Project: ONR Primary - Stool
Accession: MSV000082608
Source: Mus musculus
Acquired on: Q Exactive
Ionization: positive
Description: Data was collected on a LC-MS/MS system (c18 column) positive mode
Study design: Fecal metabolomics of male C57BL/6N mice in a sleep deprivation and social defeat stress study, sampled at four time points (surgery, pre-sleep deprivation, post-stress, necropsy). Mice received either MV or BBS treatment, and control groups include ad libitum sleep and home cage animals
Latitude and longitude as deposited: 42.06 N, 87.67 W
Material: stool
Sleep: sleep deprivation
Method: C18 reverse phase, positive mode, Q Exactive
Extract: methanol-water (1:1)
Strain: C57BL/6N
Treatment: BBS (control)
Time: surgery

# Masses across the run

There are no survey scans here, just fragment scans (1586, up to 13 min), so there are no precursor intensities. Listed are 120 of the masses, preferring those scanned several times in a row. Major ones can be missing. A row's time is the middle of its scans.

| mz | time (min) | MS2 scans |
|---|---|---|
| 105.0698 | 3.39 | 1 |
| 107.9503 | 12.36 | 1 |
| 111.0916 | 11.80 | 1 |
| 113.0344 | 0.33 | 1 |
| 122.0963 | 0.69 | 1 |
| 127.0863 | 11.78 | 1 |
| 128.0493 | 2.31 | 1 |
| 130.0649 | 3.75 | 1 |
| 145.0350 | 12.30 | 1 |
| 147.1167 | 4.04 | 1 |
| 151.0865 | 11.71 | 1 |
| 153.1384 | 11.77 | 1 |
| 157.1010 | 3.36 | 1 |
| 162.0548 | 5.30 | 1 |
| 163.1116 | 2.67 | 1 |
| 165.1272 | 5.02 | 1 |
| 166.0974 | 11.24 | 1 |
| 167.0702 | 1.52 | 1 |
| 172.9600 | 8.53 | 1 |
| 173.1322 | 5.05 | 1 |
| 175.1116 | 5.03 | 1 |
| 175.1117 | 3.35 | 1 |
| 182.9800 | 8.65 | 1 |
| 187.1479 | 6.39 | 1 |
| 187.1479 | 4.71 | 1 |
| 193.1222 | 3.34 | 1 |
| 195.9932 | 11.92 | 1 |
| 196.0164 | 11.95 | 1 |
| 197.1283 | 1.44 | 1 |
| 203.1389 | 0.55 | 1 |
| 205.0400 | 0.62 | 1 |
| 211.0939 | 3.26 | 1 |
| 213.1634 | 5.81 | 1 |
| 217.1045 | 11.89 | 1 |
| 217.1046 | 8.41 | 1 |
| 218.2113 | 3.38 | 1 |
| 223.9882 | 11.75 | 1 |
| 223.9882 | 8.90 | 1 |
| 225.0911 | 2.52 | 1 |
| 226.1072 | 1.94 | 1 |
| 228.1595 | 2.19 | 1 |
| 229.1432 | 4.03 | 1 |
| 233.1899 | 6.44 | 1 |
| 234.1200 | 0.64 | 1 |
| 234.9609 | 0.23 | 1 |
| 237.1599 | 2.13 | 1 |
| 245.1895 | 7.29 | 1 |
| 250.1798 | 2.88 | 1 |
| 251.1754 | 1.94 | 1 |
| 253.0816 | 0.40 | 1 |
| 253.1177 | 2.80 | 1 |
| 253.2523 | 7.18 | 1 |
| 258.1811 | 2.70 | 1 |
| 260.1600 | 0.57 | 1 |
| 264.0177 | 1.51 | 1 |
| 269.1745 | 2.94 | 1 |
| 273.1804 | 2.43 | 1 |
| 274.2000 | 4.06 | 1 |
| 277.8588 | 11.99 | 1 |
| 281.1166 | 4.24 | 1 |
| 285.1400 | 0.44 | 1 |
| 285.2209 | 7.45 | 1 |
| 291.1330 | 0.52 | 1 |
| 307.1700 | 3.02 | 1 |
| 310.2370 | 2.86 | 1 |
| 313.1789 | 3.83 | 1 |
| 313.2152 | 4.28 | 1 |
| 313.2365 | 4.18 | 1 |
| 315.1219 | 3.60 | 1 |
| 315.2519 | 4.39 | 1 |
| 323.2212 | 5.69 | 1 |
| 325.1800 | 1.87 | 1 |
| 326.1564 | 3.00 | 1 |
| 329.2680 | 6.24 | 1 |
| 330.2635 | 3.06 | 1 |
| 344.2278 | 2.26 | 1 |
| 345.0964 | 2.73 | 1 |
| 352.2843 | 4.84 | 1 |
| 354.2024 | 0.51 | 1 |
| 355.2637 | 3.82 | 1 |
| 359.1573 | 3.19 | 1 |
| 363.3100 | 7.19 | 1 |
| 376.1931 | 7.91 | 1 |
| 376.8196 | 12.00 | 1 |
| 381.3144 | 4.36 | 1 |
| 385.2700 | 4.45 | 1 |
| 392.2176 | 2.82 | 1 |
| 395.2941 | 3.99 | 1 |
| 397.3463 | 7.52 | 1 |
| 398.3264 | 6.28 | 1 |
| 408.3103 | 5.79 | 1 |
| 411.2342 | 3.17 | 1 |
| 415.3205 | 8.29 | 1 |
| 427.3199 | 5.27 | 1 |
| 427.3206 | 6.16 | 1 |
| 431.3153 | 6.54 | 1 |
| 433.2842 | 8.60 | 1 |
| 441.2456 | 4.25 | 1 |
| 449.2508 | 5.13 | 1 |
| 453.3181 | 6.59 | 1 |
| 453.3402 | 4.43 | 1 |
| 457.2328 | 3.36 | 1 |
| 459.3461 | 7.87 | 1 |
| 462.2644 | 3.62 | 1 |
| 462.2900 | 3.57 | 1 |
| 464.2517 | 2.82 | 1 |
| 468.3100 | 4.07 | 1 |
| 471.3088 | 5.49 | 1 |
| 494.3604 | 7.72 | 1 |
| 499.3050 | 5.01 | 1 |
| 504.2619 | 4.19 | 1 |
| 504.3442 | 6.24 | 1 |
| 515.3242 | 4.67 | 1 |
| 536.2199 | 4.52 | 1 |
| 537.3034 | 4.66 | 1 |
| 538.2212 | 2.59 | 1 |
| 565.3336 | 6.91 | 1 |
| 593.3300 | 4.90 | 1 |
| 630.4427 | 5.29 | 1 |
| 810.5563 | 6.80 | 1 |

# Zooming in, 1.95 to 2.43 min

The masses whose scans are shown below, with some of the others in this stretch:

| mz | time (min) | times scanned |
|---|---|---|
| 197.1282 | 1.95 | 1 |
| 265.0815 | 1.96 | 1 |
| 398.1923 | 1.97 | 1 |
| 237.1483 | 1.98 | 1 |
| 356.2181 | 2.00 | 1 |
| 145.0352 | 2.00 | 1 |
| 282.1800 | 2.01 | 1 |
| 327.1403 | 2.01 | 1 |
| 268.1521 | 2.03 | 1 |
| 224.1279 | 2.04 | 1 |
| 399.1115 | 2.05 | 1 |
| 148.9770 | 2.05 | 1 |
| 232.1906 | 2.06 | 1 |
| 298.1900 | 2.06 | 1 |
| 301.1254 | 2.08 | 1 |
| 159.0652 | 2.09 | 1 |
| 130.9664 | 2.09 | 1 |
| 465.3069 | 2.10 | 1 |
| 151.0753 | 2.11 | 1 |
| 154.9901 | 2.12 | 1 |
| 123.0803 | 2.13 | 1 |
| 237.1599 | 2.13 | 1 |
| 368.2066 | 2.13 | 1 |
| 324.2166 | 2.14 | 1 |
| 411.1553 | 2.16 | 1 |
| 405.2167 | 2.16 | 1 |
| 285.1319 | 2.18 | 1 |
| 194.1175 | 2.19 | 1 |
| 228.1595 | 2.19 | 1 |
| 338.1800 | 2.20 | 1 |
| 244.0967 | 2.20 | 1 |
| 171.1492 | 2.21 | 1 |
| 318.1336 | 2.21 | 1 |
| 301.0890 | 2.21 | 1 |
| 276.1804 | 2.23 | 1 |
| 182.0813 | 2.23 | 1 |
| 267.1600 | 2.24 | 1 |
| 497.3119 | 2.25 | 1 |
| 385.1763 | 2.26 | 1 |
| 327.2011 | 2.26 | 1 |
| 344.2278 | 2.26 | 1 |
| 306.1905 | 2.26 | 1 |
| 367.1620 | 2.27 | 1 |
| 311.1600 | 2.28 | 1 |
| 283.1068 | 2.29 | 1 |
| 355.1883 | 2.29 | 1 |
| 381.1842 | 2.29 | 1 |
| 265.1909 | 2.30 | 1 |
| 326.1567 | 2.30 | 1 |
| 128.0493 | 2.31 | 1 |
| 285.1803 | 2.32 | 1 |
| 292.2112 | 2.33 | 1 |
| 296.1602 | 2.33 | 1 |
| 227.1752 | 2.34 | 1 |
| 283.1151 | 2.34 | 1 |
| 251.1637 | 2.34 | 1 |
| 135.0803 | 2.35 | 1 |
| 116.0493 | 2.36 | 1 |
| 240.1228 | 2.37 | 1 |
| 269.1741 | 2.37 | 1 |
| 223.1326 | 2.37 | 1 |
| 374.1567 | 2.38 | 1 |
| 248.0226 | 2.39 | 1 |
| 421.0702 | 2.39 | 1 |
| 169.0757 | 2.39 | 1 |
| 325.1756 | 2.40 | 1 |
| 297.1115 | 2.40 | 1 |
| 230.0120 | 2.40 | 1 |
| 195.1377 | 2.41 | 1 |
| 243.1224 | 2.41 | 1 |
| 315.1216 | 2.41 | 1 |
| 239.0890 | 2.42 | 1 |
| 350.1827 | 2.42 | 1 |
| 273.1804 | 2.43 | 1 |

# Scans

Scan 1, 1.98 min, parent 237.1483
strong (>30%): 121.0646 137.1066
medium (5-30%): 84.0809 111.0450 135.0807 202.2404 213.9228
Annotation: Low-mass fragments fit 135.0807 C9H11O+, 121.0646 C8H9O+, 84.0809 C5H10N+. Formula: undetermined. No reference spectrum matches.

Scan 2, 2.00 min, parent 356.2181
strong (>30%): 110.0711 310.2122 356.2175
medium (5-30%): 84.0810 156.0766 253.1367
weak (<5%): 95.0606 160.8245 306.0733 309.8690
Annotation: Ion formula probably C17H30N3O5+. A better scan would help confirm this.
Peaks:
  84.0810 = C5H10N+
  95.0606 = C5H7N2+
  110.0711 = C5H8N3+
  156.0766 = C6H10N3O2+
  310.2122 = C16H28N3O3+ (loss of CH2O2)
  356.2175 = C17H30N3O5+ (precursor)

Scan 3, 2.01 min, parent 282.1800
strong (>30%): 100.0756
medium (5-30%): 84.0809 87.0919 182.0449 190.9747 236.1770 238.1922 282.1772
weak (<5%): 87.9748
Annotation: The ion is C14H24N3O3+.
Peaks:
  84.0809 = C5H10N+
  87.0919 = C4H11N2+
  100.0756 = C5H10NO+
  238.1922 = C13H24N3O+ (loss of CO2)

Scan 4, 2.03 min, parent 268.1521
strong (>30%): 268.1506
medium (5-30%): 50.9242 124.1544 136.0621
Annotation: Ion formula probably C12H23NNaO4+. This ion alone may not settle the call.

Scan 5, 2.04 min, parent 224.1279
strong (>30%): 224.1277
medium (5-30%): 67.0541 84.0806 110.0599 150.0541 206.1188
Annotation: The ion is C12H18NO3+.
Peaks:
  67.0541 = C5H7+
  84.0806 = C5H10N+
  110.0599 = C6H8NO+
  150.0541 = C8H8NO2+ (loss of C4H10O)
  224.1277 = C12H18NO3+ (precursor)

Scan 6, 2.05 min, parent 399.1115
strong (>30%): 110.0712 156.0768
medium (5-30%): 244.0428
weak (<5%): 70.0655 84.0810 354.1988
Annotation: Candidate ion formulas, none certain: C19H19N4O4S+ 0.73. If right, neutral C19H18N4O4S, [M+H]+. Assuming C19H19N4O4S+: assigned ions: 244.0428 C13H10NO2S+, 156.0768 C6H10N3O2+, 110.0712 C5H8N3+, 84.0810 C5H10N+, 70.0655 C4H8N+. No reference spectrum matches.

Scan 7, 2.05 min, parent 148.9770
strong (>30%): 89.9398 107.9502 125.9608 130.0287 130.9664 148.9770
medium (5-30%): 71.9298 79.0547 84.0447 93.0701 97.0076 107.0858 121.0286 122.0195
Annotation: Probably not a sample metabolite as such: iron adduct ion, FeC2H7NO3+.

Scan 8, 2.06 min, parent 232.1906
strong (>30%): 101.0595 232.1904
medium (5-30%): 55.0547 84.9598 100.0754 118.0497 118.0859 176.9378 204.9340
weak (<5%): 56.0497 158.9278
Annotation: Ion formula probably C12H26NO3+.
Peaks:
  55.0547 = C4H7+
  56.0497 = C3H6N+
  100.0754 = C5H10NO+
  101.0595 = C5H9O2+
  118.0497 = C4H8NO3+
  118.0859 = C5H12NO2+
  232.1904 = C12H26NO3+ (precursor)

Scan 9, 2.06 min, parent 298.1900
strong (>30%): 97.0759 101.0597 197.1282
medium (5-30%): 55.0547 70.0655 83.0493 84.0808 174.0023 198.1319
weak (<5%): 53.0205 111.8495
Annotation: Low-mass fragments fit 97.0759 C5H9N2+, 84.0808 C5H10N+, 83.0493 C5H7O+, 70.0655 C4H8N+, 55.0547 C4H7+. Formula: undetermined. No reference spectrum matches.

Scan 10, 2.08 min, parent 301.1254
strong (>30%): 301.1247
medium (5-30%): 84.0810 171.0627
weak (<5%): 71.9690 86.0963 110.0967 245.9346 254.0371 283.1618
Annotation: Low-mass fragments fit 86.0963 C5H12N+, 84.0810 C5H10N+. Formula: undetermined. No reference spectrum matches.

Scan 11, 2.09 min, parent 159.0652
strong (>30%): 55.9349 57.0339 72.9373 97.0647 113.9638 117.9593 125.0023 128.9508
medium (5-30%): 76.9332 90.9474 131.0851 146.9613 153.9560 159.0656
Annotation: Ion formula probably C7H11O4+. A better scan would help confirm this.

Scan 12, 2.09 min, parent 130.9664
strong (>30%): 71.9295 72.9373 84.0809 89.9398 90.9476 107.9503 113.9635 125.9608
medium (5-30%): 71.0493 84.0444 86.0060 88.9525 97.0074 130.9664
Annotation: Reads as inorganic or metal-containing ion.

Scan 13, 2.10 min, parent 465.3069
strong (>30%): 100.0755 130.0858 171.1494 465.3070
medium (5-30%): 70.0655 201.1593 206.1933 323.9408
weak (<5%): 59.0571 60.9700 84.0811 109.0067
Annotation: C24H41N4O5+; most likely C24H40N4O5 as [M+H]+. No structure assigned. A better scan would help confirm this.
Peaks:
  70.0655 = C4H8N+
  84.0811 = C5H10N+
  100.0755 = C5H10NO+
  130.0858 = C6H12NO2+
  171.1494 = C9H19N2O+
  201.1593 = C10H21N2O2+
  465.3070 = C24H41N4O5+ (precursor)

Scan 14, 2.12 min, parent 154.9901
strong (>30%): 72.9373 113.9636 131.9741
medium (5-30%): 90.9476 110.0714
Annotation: Reads as inorganic or metal-containing ion.

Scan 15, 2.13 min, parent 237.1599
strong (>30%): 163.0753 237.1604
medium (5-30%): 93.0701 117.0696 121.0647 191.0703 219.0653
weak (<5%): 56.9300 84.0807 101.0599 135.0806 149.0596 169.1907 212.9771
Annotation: Ion formula probably C13H21N2O2+. A better scan would help confirm this.
Peaks:
  84.0807 = C5H10N+
  93.0701 = C7H9+
  101.0599 = C5H9O2+
  117.0696 = C9H9+
  121.0647 = C8H9O+
  135.0806 = C9H11O+
  149.0596 = C9H9O2+ (loss of C4H12N2)
  163.0753 = C10H11O2+ (loss of C3H10N2)
  237.1604 = C13H21N2O2+ (precursor)

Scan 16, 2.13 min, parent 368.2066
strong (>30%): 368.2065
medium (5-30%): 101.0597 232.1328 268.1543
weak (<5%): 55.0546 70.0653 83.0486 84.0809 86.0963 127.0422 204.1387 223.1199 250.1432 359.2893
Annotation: Candidate ion formulas, none certain: C19H30NO6+ 0.79. Assuming C19H30NO6+: peaks explained: 268.1543 C14H22NO4+, 250.1432 C14H20NO3+, 232.1328 C14H18NO2+, 204.1387 C13H18NO+, 101.0597 C5H9O2+, 83.0486 C5H7O+, 55.0546 C4H7+. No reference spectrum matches.

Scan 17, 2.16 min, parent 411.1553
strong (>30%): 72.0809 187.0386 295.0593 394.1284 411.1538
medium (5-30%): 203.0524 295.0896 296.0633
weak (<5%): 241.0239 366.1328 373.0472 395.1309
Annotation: Losses from the precursor: NH3 to 394.1284. Candidate ion formulas, none certain: C22H23N2O6+ 0.70. Assuming C22H23N2O6+: fragments: 394.1284 C22H20NO6+, 366.1328 C21H20NO5+, 295.0593 C17H11O5+, 187.0386 C11H7O3+, 72.0809 C4H10N+. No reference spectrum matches.

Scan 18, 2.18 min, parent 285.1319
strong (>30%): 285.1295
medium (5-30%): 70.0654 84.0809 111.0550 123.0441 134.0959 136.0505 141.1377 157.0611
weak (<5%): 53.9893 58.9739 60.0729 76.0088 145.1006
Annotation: Low-mass fragments fit 145.1006 C11H13+, 134.0959 C9H12N+, 123.0441 C7H7O2+, 111.0550 C5H7N2O+, 84.0809 C5H10N+, 70.0654 C4H8N+. Formula: undetermined. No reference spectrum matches.

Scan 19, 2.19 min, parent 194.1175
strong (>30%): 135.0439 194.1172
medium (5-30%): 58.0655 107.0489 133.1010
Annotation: [M]+ of C11H16NO2; a weak lead is (4-carboxyphenyl)methyl-trimethylazanium, C[N+](C)(C)Cc1ccc(C(=O)O)cc1 or something close to it.
Ranked candidates for C11H16NO2 [M]+:
  (4-carboxyphenyl)methyl-trimethylazanium, C[N+](C)(C)Cc1ccc(C(=O)O)cc1 (0.49)
  (3-carboxyphenyl)methyl-trimethylazanium, C[N+](C)(C)Cc1cccc(C(=O)O)c1 (0.06)
  not listed (0.45)
Peaks:
  58.0655 = C3H8N+
  107.0489 = C7H7O+ (loss of C4H9NO)
  133.1010 = C10H13+ (loss of CH3NO2)
  135.0439 = C8H7O2+ (loss of C3H9N)
  194.1172 = C11H16NO2+ (precursor)

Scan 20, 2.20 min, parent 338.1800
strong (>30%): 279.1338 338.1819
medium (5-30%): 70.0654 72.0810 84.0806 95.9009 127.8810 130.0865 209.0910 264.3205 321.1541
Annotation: Losses from the precursor: NH3 to 321.1541. Low-mass fragments fit 130.0865 C6H12NO2+, 84.0806 C5H10N+, 72.0810 C4H10N+, 70.0654 C4H8N+. Formula: undetermined. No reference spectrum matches.

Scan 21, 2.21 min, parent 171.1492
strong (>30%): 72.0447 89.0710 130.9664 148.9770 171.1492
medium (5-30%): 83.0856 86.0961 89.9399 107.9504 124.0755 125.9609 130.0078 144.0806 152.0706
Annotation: Ion formula probably C9H19N2O+.

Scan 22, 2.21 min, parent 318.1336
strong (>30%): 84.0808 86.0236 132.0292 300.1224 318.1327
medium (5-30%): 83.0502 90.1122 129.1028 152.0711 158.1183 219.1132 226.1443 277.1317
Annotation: Ion formula probably C17H20NO5+. A better scan would help confirm this.
Peaks:
  84.0808 = C5H10N+
  86.0236 = C3H4NO2+
  132.0292 = C4H6NO4+
  152.0711 = C8H10NO2+
  277.1317 = C15H19NO4+•
  300.1224 = C17H18NO4+ (loss of H2O)
  318.1327 = C17H20NO5+ (precursor)

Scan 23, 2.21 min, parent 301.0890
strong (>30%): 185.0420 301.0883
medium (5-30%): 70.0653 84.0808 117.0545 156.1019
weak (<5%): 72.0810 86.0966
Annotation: Low-mass fragments fit 117.0545 C5H9O3+, 86.0966 C5H12N+, 84.0808 C5H10N+, 70.0653 C4H8N+. Formula: undetermined. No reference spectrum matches.

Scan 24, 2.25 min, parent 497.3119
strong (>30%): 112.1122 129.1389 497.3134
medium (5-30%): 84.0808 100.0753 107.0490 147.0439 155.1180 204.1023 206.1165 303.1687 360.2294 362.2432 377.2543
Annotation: C28H41N4O4+; most likely C28H40N4O4 as [M+H]+. No structure assigned.
Ranked candidates for C28H40N4O4 [M+H]+:
  O=C1CC(c2ccc(O)cc2)NCCCNCCCCN(C(=O)CCc2ccc(O)cc2)CCCN1 (in silico) (0.20)
  not listed (0.80)
Peaks:
  84.0808 = C5H10N+
  100.0753 = C5H10NO+
  107.0490 = C7H7O+
  112.1122 = C7H14N+
  129.1389 = C7H17N2+
  147.0439 = C9H7O2+
  155.1180 = C8H15N2O+
  204.1023 = C12H14NO2+
  362.2432 = C20H32N3O3+
  377.2543 = C20H33N4O3+
  497.3134 = C28H41N4O4+ (precursor)

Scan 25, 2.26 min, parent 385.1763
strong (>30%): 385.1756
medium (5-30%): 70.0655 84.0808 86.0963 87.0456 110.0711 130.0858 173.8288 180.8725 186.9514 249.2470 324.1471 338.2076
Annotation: Ion formula probably C21H25N2O5+. A better scan would help confirm this.
Peaks:
  70.0655 = C4H8N+
  84.0808 = C5H10N+
  86.0963 = C5H12N+
  130.0858 = C6H12NO2+
  324.1471 = C19H20N2O3+•
  385.1756 = C21H25N2O5+ (precursor)

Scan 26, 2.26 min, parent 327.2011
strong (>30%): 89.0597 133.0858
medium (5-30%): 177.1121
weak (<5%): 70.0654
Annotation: C14H30O8, seen as [M+H]+; assigned to heptaethylene glycol, OCCOCCOCCOCCOCCOCCOCCO. Likely class: Organooxygen compounds.
Ranked candidates for C14H30O8 [M+H]+:
  heptaethylene glycol, OCCOCCOCCOCCOCCOCCOCCO (0.96)
  not listed (0.04)
Peaks:
  89.0597 = C4H9O2+ from *CCOCCO
  133.0858 = C6H13O3+ from *CCOCCOCCO
  177.1121 = C8H17O4+ from *CCOCCOCCOCCO

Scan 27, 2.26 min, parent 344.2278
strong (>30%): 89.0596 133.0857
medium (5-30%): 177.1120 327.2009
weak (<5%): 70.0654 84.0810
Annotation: Comes out with scan 26, and the two masses fit one molecule, C14H30O8, as [M+H]+ there and [M+NH4]+ here. C14H30O8, seen as [M+NH4]+; assigned to heptaethylene glycol, OCCOCCOCCOCCOCCOCCOCCO. Likely class: Organooxygen compounds.
Ranked candidates for C14H30O8 [M+NH4]+:
  heptaethylene glycol, OCCOCCOCCOCCOCCOCCOCCO (0.94)
  not listed (0.06)
Peaks:
  89.0596 = C4H9O2+ from *CCOCCO
  133.0857 = C6H13O3+ from *CCOCCOCCO
  177.1120 = C8H17O4+ from *CCOCCOCCOCCO
  327.2009 = C14H31O8+ (loss of NH3)

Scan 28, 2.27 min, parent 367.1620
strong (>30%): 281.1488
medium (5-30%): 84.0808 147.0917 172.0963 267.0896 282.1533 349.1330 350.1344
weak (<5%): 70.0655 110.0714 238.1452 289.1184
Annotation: Ion formula probably C16H23N4O6+. A better scan would help confirm this.
Peaks:
  70.0655 = C4H8N+
  84.0808 = C5H10N+
  110.0714 = C5H8N3+
  147.0917 = C9H11N2+
  172.0963 = C8H14NO3+
  281.1488 = C14H21N2O4+ (loss of C2H2N2O2)
  289.1184 = C15H17N2O4+ (loss of CH6N2O2)
  350.1344 = C16H20N3O6+ (loss of NH3)

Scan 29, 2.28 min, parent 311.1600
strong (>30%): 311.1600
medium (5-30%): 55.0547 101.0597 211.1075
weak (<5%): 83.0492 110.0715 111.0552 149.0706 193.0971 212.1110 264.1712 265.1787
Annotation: Candidate ion formulas, none certain: C15H23N2O5+ 0.80. If right, neutral C15H22N2O5, [M+H]+. Assuming C15H23N2O5+: peaks explained: 211.1075 C10H15N2O3+, 193.0971 C10H13N2O2+, 149.0706 C8H9N2O+, 111.0552 C5H7N2O+, 101.0597 C5H9O2+, 83.0492 C5H7O+, 55.0547 C4H7+. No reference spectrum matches.

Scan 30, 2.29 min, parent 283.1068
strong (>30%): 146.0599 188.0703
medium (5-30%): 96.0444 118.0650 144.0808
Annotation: The ion is C16H15N2O3+.
Ranked candidates for C16H15N2O3 [M]+:
  O=C(O)C(Cc1c[nH]c2ccccc12)[n+]1cccc(O)c1 (in silico) (0.23)
  not listed (0.77)
Peaks:
  96.0444 = C5H6NO+
  118.0650 = C8H8N+
  144.0808 = C10H10N+
  146.0599 = C9H8NO+
  188.0703 = C11H10NO2+ (loss of C5H5NO)

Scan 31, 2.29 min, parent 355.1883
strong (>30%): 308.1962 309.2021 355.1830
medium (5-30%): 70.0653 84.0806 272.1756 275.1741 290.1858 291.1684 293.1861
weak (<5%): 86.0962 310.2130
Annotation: Low-mass fragments fit 84.0806 C5H10N+, 70.0653 C4H8N+. Formula: undetermined. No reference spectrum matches.

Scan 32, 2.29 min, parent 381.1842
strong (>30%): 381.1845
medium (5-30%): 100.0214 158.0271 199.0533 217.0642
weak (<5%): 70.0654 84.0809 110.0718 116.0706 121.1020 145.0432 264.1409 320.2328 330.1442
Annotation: Candidate ion formulas, none certain: C19H29N2O4S+ 0.59. If right, neutral C19H28N2O4S, [M+H]+. Assuming C19H29N2O4S+: fragment formulas: 264.1409 C15H22NOS+, 217.0642 C8H13N2O3S+, 158.0271 C6H8NO2S+, 145.0432 C5H9N2OS+, 121.1020 C9H13+, 116.0706 C5H10NO2+, 100.0214 C4H6NS+, 84.0809 C5H10N+, 70.0654 C4H8N+. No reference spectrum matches.

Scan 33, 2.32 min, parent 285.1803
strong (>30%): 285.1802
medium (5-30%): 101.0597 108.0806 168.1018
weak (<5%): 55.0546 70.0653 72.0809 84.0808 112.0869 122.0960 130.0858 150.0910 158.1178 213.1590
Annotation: Ion formula probably C14H25N2O4+.
Ranked candidates for C14H24N2O4 [M+H]+:
  O=C(O)CCCCN=CCCC=NCCCCC(=O)O (in silico) (0.13)
  not listed (0.87)
Peaks:
  55.0546 = C4H7+
  70.0653 = C4H8N+
  72.0809 = C4H10N+
  84.0808 = C5H10N+
  101.0597 = C5H9O2+
  108.0806 = C7H10N+
  122.0960 = C8H12N+
  130.0858 = C6H12NO2+
  150.0910 = C9H12NO+
  158.1178 = C8H16NO2+
  168.1018 = C9H14NO2+
  213.1590 = C11H21N2O2+ (loss of C3H4O2)
  285.1802 = C14H25N2O4+ (precursor)

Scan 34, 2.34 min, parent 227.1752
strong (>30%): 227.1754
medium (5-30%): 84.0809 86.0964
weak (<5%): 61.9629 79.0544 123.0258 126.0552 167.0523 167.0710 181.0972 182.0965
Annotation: The ion is C12H23N2O2+.
Peaks:
  79.0544 = C6H7+
  84.0809 = C5H10N+
  86.0964 = C5H12N+
  126.0552 = C6H8NO2+
  227.1754 = C12H23N2O2+ (precursor)

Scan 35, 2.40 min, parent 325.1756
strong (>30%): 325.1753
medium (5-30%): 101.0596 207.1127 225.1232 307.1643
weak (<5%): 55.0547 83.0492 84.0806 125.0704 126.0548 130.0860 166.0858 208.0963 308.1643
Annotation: Ion formula probably C16H25N2O5+.
Peaks:
  55.0547 = C4H7+
  83.0492 = C5H7O+
  84.0806 = C5H10N+
  101.0596 = C5H9O2+
  125.0704 = C6H9N2O+
  126.0548 = C6H8NO2+
  130.0860 = C6H12NO2+
  166.0858 = C9H12NO2+
  207.1127 = C11H15N2O2+
  208.0963 = C11H14NO3+
  225.1232 = C11H17N2O3+
  307.1643 = C16H23N2O4+ (loss of H2O)
  325.1753 = C16H25N2O5+ (precursor)

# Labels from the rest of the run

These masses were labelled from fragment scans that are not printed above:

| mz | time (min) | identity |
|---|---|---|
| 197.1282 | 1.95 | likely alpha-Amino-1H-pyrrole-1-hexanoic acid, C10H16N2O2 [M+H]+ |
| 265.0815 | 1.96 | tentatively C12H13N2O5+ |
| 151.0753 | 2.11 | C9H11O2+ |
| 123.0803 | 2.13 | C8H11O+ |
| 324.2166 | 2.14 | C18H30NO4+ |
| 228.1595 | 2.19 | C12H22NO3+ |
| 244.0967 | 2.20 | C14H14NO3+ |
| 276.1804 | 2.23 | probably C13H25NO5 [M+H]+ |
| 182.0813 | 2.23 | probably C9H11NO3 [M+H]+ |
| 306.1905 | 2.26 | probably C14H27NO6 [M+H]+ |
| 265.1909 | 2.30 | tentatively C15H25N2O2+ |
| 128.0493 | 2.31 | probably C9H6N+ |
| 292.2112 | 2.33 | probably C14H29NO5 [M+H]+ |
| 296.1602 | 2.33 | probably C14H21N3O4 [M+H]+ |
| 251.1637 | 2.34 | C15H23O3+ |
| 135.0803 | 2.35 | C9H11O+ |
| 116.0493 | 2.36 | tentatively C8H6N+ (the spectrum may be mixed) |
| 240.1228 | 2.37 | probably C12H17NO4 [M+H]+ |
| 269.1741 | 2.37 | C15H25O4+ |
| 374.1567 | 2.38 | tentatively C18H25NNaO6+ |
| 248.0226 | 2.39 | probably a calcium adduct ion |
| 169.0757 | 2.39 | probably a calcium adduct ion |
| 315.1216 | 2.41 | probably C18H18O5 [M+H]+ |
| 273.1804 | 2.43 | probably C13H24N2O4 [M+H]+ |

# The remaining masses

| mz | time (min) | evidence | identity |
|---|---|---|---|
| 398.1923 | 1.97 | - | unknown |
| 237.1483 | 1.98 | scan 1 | unknown |
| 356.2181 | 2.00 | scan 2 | tentatively C17H30N3O5+ |
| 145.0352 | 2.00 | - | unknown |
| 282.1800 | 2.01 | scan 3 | C14H24N3O3+ |
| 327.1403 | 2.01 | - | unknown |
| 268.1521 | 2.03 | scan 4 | tentatively C12H23NNaO4+ |
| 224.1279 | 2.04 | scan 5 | C12H18NO3+ |
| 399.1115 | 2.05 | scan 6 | unknown |
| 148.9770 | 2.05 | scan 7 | probably an iron adduct ion |
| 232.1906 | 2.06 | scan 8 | tentatively C12H26NO3+ |
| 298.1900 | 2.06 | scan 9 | unknown |
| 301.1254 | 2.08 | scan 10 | unknown |
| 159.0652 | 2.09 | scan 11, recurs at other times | tentatively C7H11O4+ (perhaps background, or a peak's tail) |
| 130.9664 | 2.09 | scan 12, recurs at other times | probably an inorganic or metal-containing ion (perhaps background, or a peak's tail) |
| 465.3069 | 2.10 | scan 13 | probably C24H40N4O5 [M+H]+ |
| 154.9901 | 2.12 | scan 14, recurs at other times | probably an inorganic or metal-containing ion (perhaps background, or a peak's tail) |
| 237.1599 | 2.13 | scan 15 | tentatively C13H21N2O2+ |
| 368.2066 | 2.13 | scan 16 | unknown |
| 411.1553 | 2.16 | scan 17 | unknown |
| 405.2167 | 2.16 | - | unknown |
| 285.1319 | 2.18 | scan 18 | unknown |
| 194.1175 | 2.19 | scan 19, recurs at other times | tentatively (4-carboxyphenyl)methyl-trimethylazanium or an isomer, C11H16NO2 [M]+, usually a lab contaminant (perhaps background, or a peak's tail) |
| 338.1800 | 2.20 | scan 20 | unknown |
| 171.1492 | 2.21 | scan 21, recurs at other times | tentatively C9H19N2O+ (perhaps background, or a peak's tail) |
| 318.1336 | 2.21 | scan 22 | tentatively C17H20NO5+ |
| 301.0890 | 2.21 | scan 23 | unknown |
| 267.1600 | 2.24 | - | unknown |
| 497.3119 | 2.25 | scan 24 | probably C28H40N4O4 [M+H]+ |
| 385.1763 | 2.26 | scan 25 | tentatively C21H25N2O5+ |
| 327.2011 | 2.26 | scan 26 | heptaethylene glycol, C14H30O8 [M+H]+, usually a lab contaminant |
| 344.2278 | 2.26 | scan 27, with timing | probably [M+NH4]+ of the molecule that gives 327.2011 (heptaethylene glycol), usually a lab contaminant |
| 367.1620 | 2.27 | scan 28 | tentatively C16H23N4O6+ |
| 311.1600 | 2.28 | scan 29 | unknown |
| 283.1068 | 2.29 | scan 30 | C16H15N2O3+ |
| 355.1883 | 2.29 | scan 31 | unknown |
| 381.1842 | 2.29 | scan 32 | unknown |
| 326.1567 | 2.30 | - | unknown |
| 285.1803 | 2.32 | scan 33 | tentatively C14H25N2O4+ |
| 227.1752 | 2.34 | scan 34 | C12H23N2O2+ |
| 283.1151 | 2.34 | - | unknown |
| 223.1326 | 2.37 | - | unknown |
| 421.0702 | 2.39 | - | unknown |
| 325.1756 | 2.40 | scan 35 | tentatively C16H25N2O5+ |
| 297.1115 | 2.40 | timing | probably [M+H-H2O]+ of the molecule that gives 315.1216 (C18H18O5) |
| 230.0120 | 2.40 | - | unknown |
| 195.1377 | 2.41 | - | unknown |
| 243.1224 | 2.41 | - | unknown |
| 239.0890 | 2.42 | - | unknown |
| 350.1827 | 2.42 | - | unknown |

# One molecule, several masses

- At 2.26 min, 2 masses probably come from one molecule, heptaethylene glycol (C14H30O8), usually a lab contaminant: 327.2011 [M+H]+ and 344.2278 [M+NH4]+.
- At 2.41 min, 2 masses probably come from one molecule, C18H18O5: 315.1216 [M+H]+ and 297.1115 [M+H-H2O]+.